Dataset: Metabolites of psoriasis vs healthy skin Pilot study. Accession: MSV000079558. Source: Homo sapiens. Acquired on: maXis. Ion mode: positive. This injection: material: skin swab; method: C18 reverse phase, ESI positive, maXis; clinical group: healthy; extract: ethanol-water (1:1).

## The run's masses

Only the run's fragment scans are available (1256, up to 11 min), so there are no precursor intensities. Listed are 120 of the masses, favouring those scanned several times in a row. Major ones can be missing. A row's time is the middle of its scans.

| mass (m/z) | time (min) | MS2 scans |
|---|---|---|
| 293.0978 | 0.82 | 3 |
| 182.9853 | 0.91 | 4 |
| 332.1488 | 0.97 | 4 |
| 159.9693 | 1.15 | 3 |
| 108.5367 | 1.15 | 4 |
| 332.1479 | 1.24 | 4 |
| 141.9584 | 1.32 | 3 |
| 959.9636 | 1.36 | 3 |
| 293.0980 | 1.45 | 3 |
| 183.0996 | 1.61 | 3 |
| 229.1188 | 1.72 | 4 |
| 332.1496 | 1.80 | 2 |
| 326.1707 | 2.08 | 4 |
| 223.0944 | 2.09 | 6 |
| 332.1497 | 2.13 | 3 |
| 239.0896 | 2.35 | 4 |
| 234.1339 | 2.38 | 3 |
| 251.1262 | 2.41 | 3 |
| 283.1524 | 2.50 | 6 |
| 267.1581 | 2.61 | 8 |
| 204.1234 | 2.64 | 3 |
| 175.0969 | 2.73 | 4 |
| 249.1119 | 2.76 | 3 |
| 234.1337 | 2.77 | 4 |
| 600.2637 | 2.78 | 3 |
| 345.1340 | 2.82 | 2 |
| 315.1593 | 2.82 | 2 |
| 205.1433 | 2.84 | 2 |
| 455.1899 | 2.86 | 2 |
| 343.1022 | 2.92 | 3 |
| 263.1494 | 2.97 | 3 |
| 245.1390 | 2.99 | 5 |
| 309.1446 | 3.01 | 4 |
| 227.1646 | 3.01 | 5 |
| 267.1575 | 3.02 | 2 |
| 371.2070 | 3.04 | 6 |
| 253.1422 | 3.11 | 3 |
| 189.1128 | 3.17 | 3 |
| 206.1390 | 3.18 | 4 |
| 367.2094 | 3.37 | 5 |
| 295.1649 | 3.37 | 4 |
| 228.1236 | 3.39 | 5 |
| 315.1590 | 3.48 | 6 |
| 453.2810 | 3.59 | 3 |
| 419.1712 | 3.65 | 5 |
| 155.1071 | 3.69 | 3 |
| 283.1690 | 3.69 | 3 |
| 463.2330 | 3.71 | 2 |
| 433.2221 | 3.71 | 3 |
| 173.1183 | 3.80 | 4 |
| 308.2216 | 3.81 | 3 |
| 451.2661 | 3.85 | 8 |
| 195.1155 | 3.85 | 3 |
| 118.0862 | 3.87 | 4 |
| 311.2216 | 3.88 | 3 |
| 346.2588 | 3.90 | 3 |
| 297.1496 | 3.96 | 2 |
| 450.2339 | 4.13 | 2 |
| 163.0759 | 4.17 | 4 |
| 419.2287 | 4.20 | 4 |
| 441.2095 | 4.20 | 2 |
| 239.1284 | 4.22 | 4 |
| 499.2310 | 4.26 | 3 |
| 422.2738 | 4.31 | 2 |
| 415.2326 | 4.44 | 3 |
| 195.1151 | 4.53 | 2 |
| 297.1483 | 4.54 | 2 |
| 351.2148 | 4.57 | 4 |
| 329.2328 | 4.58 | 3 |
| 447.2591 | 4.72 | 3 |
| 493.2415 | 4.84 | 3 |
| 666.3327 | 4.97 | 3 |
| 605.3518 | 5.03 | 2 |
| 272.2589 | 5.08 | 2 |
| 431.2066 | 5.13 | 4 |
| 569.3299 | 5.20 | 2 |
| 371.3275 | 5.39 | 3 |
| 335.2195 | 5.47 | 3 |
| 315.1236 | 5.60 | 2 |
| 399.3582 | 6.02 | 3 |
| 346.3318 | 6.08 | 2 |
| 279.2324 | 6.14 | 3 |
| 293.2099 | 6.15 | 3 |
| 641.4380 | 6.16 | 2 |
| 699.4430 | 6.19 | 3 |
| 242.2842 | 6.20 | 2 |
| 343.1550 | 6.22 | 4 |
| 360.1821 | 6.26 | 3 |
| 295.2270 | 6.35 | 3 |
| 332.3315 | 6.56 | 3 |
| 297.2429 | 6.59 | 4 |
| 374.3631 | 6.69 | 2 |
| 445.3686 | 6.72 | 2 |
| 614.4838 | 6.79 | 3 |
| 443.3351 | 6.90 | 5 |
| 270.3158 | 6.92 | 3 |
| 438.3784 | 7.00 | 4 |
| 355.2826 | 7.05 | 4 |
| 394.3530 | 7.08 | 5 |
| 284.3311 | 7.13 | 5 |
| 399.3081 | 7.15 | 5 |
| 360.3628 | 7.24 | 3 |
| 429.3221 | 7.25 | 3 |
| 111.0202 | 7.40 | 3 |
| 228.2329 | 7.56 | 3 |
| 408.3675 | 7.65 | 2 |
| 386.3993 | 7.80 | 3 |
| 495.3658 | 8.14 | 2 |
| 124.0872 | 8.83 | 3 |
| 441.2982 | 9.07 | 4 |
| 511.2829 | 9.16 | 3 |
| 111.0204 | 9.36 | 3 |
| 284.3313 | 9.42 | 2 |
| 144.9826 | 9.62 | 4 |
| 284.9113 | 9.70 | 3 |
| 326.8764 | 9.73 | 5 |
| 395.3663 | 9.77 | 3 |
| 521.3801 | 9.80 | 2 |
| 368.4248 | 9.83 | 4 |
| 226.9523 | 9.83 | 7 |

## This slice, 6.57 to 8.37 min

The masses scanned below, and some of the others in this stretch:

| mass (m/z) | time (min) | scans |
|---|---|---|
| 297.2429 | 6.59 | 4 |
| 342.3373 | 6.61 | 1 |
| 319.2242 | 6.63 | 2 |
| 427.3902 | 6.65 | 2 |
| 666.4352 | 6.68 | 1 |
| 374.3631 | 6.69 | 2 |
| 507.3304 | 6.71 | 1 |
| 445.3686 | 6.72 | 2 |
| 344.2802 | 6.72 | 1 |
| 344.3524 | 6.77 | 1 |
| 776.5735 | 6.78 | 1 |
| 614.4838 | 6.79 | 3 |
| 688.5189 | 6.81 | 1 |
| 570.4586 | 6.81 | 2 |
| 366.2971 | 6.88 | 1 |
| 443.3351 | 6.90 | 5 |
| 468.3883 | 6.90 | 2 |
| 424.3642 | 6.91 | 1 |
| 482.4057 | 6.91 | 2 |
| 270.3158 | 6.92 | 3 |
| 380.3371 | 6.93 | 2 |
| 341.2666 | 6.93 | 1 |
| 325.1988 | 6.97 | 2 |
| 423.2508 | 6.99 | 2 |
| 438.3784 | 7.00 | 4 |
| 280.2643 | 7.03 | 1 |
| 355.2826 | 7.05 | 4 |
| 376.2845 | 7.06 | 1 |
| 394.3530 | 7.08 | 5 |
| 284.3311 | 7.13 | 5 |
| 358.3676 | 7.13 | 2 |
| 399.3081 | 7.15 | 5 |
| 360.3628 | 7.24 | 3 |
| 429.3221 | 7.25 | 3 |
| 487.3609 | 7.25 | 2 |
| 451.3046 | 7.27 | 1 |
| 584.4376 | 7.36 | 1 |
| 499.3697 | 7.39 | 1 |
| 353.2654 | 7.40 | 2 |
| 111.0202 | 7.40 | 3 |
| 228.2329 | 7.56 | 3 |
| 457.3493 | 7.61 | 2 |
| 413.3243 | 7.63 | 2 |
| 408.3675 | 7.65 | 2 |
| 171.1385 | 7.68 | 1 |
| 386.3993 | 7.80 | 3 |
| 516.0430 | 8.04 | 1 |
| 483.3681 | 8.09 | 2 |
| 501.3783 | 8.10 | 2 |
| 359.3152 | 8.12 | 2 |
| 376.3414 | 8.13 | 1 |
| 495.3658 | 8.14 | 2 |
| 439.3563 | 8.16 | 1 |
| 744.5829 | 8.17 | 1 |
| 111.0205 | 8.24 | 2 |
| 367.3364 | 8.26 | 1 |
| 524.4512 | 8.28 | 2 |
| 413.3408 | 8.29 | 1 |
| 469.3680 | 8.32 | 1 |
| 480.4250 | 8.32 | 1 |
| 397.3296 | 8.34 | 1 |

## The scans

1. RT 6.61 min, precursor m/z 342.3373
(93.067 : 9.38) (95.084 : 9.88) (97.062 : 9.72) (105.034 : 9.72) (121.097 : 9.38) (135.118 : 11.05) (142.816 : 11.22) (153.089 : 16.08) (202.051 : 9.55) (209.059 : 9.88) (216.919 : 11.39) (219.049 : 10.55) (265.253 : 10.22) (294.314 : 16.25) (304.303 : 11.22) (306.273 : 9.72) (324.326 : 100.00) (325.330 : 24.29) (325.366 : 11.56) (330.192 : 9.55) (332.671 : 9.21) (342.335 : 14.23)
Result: The ion is C21H44NO2+.
Annotated peaks:
- 135.118 = C10H15+
- 265.253 = C18H33O+
- 294.314 = C20H40N+
- 324.326 = C21H42NO+
- 342.335 = C21H44NO2+ precursor

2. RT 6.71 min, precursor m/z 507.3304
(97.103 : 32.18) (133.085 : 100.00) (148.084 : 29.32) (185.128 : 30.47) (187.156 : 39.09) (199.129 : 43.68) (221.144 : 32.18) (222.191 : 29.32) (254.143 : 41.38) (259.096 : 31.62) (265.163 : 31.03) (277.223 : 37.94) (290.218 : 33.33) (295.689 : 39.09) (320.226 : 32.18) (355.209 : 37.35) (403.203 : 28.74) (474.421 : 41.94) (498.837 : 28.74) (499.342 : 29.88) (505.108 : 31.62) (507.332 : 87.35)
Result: Ion formula probably C27H48NaO7+. Another ion of the same compound would help confirm this. Much of the strong signal is not assigned to this ion.

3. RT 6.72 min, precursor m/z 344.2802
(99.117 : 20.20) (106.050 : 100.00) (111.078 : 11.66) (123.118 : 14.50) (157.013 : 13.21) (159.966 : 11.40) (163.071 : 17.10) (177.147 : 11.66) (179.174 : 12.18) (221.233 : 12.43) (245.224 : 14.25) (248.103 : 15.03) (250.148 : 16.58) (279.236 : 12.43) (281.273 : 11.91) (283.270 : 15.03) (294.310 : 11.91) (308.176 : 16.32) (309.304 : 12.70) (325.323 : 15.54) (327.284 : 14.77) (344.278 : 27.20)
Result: The ion is C19H38NO4+. Much of the strong signal is not assigned to this ion.

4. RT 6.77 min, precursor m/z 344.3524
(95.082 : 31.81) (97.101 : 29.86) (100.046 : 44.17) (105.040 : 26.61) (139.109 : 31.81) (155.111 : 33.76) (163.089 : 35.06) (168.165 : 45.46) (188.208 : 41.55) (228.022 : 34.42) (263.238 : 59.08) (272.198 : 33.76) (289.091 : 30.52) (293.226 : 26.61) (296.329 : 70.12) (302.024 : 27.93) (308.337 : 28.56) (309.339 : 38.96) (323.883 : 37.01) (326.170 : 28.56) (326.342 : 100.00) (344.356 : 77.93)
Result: Mass differences fit H2O to 326.342. Low-mass fragments fit 97.101 C7H13+.

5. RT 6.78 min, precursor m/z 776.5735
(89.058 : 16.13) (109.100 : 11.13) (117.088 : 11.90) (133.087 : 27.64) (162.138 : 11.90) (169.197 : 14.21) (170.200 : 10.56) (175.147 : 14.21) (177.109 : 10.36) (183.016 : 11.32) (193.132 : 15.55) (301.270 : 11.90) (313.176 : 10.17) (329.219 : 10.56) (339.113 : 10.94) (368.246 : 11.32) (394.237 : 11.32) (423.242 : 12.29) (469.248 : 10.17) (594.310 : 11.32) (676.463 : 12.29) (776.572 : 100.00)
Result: Ion formula probably C38H82NO14+. The call may need more than this one scan.

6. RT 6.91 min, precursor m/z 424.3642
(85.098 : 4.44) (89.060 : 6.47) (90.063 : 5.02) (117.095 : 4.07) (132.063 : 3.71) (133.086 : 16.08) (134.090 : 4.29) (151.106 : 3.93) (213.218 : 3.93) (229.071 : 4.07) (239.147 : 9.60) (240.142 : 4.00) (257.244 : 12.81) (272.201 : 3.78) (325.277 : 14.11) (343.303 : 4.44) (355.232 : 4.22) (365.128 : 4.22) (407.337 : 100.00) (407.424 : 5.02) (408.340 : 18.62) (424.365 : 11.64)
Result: [M+NH4]+ of C22H46O6; a weak lead is Laureth-5, CCCCCCCCCCCCOCCOCCOCCOCCOCCO or something close to it. Likely class: Organooxygen compounds.
Annotated peaks:
- 407.337 = C22H47O6+
- 424.365 = C22H50NO6+ precursor

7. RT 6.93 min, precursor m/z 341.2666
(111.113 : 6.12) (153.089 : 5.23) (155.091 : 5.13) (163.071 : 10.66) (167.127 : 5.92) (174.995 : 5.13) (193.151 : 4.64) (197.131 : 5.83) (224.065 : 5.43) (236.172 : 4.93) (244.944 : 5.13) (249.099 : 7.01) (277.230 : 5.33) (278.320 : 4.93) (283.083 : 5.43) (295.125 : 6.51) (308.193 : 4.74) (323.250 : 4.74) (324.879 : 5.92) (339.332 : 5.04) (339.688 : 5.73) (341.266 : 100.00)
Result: The ion is C18H38NaO4+. Another ion of the same compound would help confirm this.

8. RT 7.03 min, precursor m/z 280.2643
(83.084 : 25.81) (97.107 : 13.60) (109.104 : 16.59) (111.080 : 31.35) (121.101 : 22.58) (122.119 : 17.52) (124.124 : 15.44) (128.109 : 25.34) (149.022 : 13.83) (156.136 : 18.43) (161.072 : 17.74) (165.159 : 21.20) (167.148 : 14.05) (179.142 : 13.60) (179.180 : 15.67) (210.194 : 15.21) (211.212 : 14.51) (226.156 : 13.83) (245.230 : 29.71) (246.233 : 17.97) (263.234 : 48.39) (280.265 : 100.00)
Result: Ion formula probably C18H34NO+.

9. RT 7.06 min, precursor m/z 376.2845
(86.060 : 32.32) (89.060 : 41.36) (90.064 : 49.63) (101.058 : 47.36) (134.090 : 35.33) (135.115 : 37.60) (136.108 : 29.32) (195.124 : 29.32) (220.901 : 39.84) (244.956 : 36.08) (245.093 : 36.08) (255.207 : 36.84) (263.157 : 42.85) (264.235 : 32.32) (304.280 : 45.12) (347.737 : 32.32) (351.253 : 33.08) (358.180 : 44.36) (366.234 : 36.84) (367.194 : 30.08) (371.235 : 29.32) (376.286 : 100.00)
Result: Ion formula probably C23H38NO3+. Much of the strong signal is not assigned to this ion.

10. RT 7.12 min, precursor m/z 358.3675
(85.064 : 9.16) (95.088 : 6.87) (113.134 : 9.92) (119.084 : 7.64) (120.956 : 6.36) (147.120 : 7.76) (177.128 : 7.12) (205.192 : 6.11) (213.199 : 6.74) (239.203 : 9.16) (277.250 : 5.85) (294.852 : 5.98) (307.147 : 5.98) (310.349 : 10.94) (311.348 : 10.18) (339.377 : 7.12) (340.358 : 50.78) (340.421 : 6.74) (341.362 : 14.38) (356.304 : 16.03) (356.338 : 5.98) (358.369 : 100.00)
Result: Ion formula probably C22H48NO2+.

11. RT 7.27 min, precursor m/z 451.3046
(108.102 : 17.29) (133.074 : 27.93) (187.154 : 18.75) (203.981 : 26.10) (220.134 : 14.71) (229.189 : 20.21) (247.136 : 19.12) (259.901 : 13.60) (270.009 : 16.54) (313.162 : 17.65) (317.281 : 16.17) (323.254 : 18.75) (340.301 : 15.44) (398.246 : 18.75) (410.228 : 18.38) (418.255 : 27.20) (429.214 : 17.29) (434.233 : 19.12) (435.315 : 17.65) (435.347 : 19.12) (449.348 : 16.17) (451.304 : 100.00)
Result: Ion formula probably C24H44NaO6+. Another ion of the same compound would help confirm this. Much of the strong signal is not assigned to this ion.

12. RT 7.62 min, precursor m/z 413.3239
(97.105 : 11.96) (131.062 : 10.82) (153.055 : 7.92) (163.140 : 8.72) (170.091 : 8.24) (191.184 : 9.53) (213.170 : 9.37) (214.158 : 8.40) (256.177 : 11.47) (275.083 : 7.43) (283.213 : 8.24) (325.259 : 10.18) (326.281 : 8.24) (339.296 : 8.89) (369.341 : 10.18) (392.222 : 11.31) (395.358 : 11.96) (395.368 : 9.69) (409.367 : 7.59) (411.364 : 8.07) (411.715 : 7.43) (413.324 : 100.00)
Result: Ion formula probably C22H46NaO5+. Another ion of the same compound would help confirm this.

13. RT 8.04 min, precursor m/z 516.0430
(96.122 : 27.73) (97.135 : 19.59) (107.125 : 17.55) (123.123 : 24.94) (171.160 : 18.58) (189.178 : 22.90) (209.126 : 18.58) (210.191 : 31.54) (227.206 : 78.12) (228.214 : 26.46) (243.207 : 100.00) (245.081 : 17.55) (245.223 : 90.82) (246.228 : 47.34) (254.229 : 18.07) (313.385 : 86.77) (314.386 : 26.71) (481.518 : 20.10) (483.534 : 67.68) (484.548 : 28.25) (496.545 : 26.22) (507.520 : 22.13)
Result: Low-mass fragments fit 171.160 C8H19N4+.

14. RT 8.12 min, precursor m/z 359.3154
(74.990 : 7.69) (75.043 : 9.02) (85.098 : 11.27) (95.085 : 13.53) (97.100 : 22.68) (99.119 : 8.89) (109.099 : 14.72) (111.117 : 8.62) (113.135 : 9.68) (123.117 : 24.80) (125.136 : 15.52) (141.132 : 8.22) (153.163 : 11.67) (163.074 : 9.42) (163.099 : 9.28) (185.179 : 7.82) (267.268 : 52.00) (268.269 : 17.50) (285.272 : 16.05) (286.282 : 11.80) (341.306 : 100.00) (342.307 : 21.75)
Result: The ion is C21H43O4+.
Annotated peaks:
- 75.043 = C3H7O2+
- 95.085 = C7H11+
- 111.117 = C8H15+
- 123.117 = C9H15+
- 153.163 = C11H21+
- 267.268 = C18H35O+
- 341.306 = C21H41O3+

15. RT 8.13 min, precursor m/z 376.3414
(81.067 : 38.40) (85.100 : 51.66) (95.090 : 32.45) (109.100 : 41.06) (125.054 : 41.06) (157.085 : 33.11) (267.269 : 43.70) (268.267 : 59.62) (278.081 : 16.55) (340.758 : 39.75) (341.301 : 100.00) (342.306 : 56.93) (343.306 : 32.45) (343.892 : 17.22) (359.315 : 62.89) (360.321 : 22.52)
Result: Ion formula probably C21H46NO4+. A better scan would help confirm this.

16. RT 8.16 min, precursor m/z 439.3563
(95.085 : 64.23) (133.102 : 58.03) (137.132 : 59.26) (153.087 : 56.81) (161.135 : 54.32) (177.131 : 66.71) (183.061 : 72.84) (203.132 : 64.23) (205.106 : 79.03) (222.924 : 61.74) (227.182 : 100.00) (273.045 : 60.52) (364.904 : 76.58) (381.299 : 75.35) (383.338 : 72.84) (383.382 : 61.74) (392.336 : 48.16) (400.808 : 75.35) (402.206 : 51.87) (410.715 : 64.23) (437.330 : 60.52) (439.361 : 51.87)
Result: Ion formula probably C30H47O2+. A better scan would help confirm this. Much of the strong signal is not assigned to this ion.

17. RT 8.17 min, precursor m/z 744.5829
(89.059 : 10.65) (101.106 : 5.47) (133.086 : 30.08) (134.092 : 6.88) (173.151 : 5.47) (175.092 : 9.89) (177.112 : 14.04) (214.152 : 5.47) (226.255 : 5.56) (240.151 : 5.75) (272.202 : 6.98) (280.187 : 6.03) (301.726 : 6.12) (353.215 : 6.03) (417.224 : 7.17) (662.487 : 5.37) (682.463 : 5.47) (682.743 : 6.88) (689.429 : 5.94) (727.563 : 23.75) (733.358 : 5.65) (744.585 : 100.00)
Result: Ion formula probably C38H82NO12+.

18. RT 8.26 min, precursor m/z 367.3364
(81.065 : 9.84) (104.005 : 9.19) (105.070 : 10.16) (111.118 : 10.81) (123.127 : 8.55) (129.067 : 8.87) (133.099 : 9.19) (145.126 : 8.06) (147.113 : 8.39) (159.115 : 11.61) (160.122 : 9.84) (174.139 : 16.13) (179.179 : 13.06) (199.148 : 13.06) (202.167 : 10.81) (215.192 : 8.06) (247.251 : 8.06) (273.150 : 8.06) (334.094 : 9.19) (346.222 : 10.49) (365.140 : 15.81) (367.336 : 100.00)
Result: Ion formula probably C27H43+. A better scan would help confirm this.

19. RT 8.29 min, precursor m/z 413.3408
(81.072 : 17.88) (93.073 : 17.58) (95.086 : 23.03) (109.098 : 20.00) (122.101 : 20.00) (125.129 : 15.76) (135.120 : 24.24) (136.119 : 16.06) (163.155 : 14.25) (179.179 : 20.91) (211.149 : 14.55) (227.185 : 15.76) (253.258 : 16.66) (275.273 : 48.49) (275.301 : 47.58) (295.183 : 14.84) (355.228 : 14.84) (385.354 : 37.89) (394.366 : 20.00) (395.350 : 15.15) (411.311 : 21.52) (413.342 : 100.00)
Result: Ion formula probably C28H45O2+. Much of the strong signal is not assigned to this ion.

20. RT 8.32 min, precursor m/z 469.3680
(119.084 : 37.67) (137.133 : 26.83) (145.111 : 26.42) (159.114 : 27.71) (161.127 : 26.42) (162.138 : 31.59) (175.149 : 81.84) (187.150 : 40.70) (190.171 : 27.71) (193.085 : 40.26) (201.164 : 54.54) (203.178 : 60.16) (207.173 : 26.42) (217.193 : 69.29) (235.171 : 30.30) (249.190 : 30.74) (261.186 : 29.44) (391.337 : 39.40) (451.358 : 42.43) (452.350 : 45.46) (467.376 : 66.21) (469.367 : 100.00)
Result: The ion is C31H49O3+.

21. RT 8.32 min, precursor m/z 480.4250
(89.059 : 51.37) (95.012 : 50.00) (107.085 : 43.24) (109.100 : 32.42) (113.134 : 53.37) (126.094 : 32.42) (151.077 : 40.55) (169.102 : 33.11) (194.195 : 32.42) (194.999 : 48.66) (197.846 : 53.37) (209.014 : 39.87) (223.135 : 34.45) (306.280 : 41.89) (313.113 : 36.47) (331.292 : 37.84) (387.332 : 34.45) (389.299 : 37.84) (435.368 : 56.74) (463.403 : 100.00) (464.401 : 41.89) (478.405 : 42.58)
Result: Ion formula probably C26H58NO6+. A better scan would help confirm this. Much of the strong signal is not assigned to this ion.

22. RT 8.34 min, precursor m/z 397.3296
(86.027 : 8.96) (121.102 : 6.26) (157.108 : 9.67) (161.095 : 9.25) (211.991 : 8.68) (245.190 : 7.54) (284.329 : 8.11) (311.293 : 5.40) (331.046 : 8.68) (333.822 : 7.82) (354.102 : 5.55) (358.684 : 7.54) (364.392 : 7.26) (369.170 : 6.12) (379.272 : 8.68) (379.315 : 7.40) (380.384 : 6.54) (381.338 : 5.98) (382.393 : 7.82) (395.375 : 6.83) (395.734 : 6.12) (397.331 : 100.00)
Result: Low-mass fragments fit 157.108 C6H13N4O+, 121.102 C9H13+.

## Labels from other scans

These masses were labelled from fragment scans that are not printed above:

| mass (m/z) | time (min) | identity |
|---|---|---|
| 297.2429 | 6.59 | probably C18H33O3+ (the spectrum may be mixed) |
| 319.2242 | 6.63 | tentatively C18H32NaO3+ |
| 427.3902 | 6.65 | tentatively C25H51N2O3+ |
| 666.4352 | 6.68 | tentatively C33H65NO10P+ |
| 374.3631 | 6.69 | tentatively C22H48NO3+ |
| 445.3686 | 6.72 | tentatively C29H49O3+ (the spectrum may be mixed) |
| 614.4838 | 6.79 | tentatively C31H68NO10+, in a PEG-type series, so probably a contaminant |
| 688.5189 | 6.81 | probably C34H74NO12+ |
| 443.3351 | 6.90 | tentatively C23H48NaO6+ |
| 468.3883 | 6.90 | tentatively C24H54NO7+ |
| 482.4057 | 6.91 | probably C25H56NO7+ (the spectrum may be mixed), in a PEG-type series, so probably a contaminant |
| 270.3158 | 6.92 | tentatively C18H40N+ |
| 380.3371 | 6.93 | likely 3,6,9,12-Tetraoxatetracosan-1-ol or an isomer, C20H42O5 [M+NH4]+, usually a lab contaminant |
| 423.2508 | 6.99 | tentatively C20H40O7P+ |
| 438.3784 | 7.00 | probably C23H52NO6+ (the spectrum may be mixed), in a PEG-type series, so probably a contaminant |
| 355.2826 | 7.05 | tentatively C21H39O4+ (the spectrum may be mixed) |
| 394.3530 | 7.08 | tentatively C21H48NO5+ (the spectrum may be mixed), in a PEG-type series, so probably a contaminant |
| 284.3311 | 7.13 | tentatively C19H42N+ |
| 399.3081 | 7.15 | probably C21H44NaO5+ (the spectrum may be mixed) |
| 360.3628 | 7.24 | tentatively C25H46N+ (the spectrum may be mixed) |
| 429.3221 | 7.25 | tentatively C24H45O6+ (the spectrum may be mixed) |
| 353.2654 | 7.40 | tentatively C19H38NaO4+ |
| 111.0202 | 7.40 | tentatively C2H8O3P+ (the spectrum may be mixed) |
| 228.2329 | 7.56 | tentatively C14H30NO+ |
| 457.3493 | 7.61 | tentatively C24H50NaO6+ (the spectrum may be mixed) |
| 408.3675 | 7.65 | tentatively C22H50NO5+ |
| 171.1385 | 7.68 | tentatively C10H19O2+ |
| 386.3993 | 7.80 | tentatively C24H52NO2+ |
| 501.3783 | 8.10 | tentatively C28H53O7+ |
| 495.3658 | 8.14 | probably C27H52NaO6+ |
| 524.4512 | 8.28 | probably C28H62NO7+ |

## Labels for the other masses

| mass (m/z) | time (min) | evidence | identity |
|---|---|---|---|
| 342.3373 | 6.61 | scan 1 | C21H44NO2+ |
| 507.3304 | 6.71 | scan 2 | tentatively C27H48NaO7+ (the spectrum may be mixed) |
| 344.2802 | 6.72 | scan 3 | probably C19H38NO4+ (the spectrum may be mixed) |
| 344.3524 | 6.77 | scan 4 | not assigned |
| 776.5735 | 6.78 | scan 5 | tentatively C38H82NO14+ |
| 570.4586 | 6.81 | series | probably an ethoxylated polymer, in a series with steps of C2H4O |
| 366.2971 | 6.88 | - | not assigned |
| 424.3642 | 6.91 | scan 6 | tentatively Laureth-5 or an isomer, C22H46O6 [M+NH4]+, usually a lab contaminant |
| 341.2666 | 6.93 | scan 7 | probably C18H38NaO4+ |
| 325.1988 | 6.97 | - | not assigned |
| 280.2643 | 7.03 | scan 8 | tentatively C18H34NO+ |
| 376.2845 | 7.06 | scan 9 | tentatively C23H38NO3+ (the spectrum may be mixed) |
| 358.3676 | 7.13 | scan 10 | tentatively C22H48NO2+ |
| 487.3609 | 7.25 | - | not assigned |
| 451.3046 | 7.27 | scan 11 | tentatively C24H44NaO6+ (the spectrum may be mixed) |
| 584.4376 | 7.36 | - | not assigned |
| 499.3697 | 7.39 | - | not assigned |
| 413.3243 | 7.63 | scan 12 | tentatively C22H46NaO5+ |
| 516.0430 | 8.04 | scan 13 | not assigned |
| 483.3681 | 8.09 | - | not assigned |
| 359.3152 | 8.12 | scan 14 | C21H43O4+ |
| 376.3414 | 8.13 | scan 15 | tentatively C21H46NO4+ |
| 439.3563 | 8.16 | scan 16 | tentatively C30H47O2+ (the spectrum may be mixed) |
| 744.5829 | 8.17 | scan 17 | tentatively C38H82NO12+ |
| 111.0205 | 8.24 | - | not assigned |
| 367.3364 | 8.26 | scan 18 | tentatively C27H43+ |
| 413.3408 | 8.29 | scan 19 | tentatively C28H45O2+ (the spectrum may be mixed) |
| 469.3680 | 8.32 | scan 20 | probably C31H49O3+ |
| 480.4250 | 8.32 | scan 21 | tentatively C26H58NO6+ (the spectrum may be mixed) |
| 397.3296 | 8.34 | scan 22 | not assigned |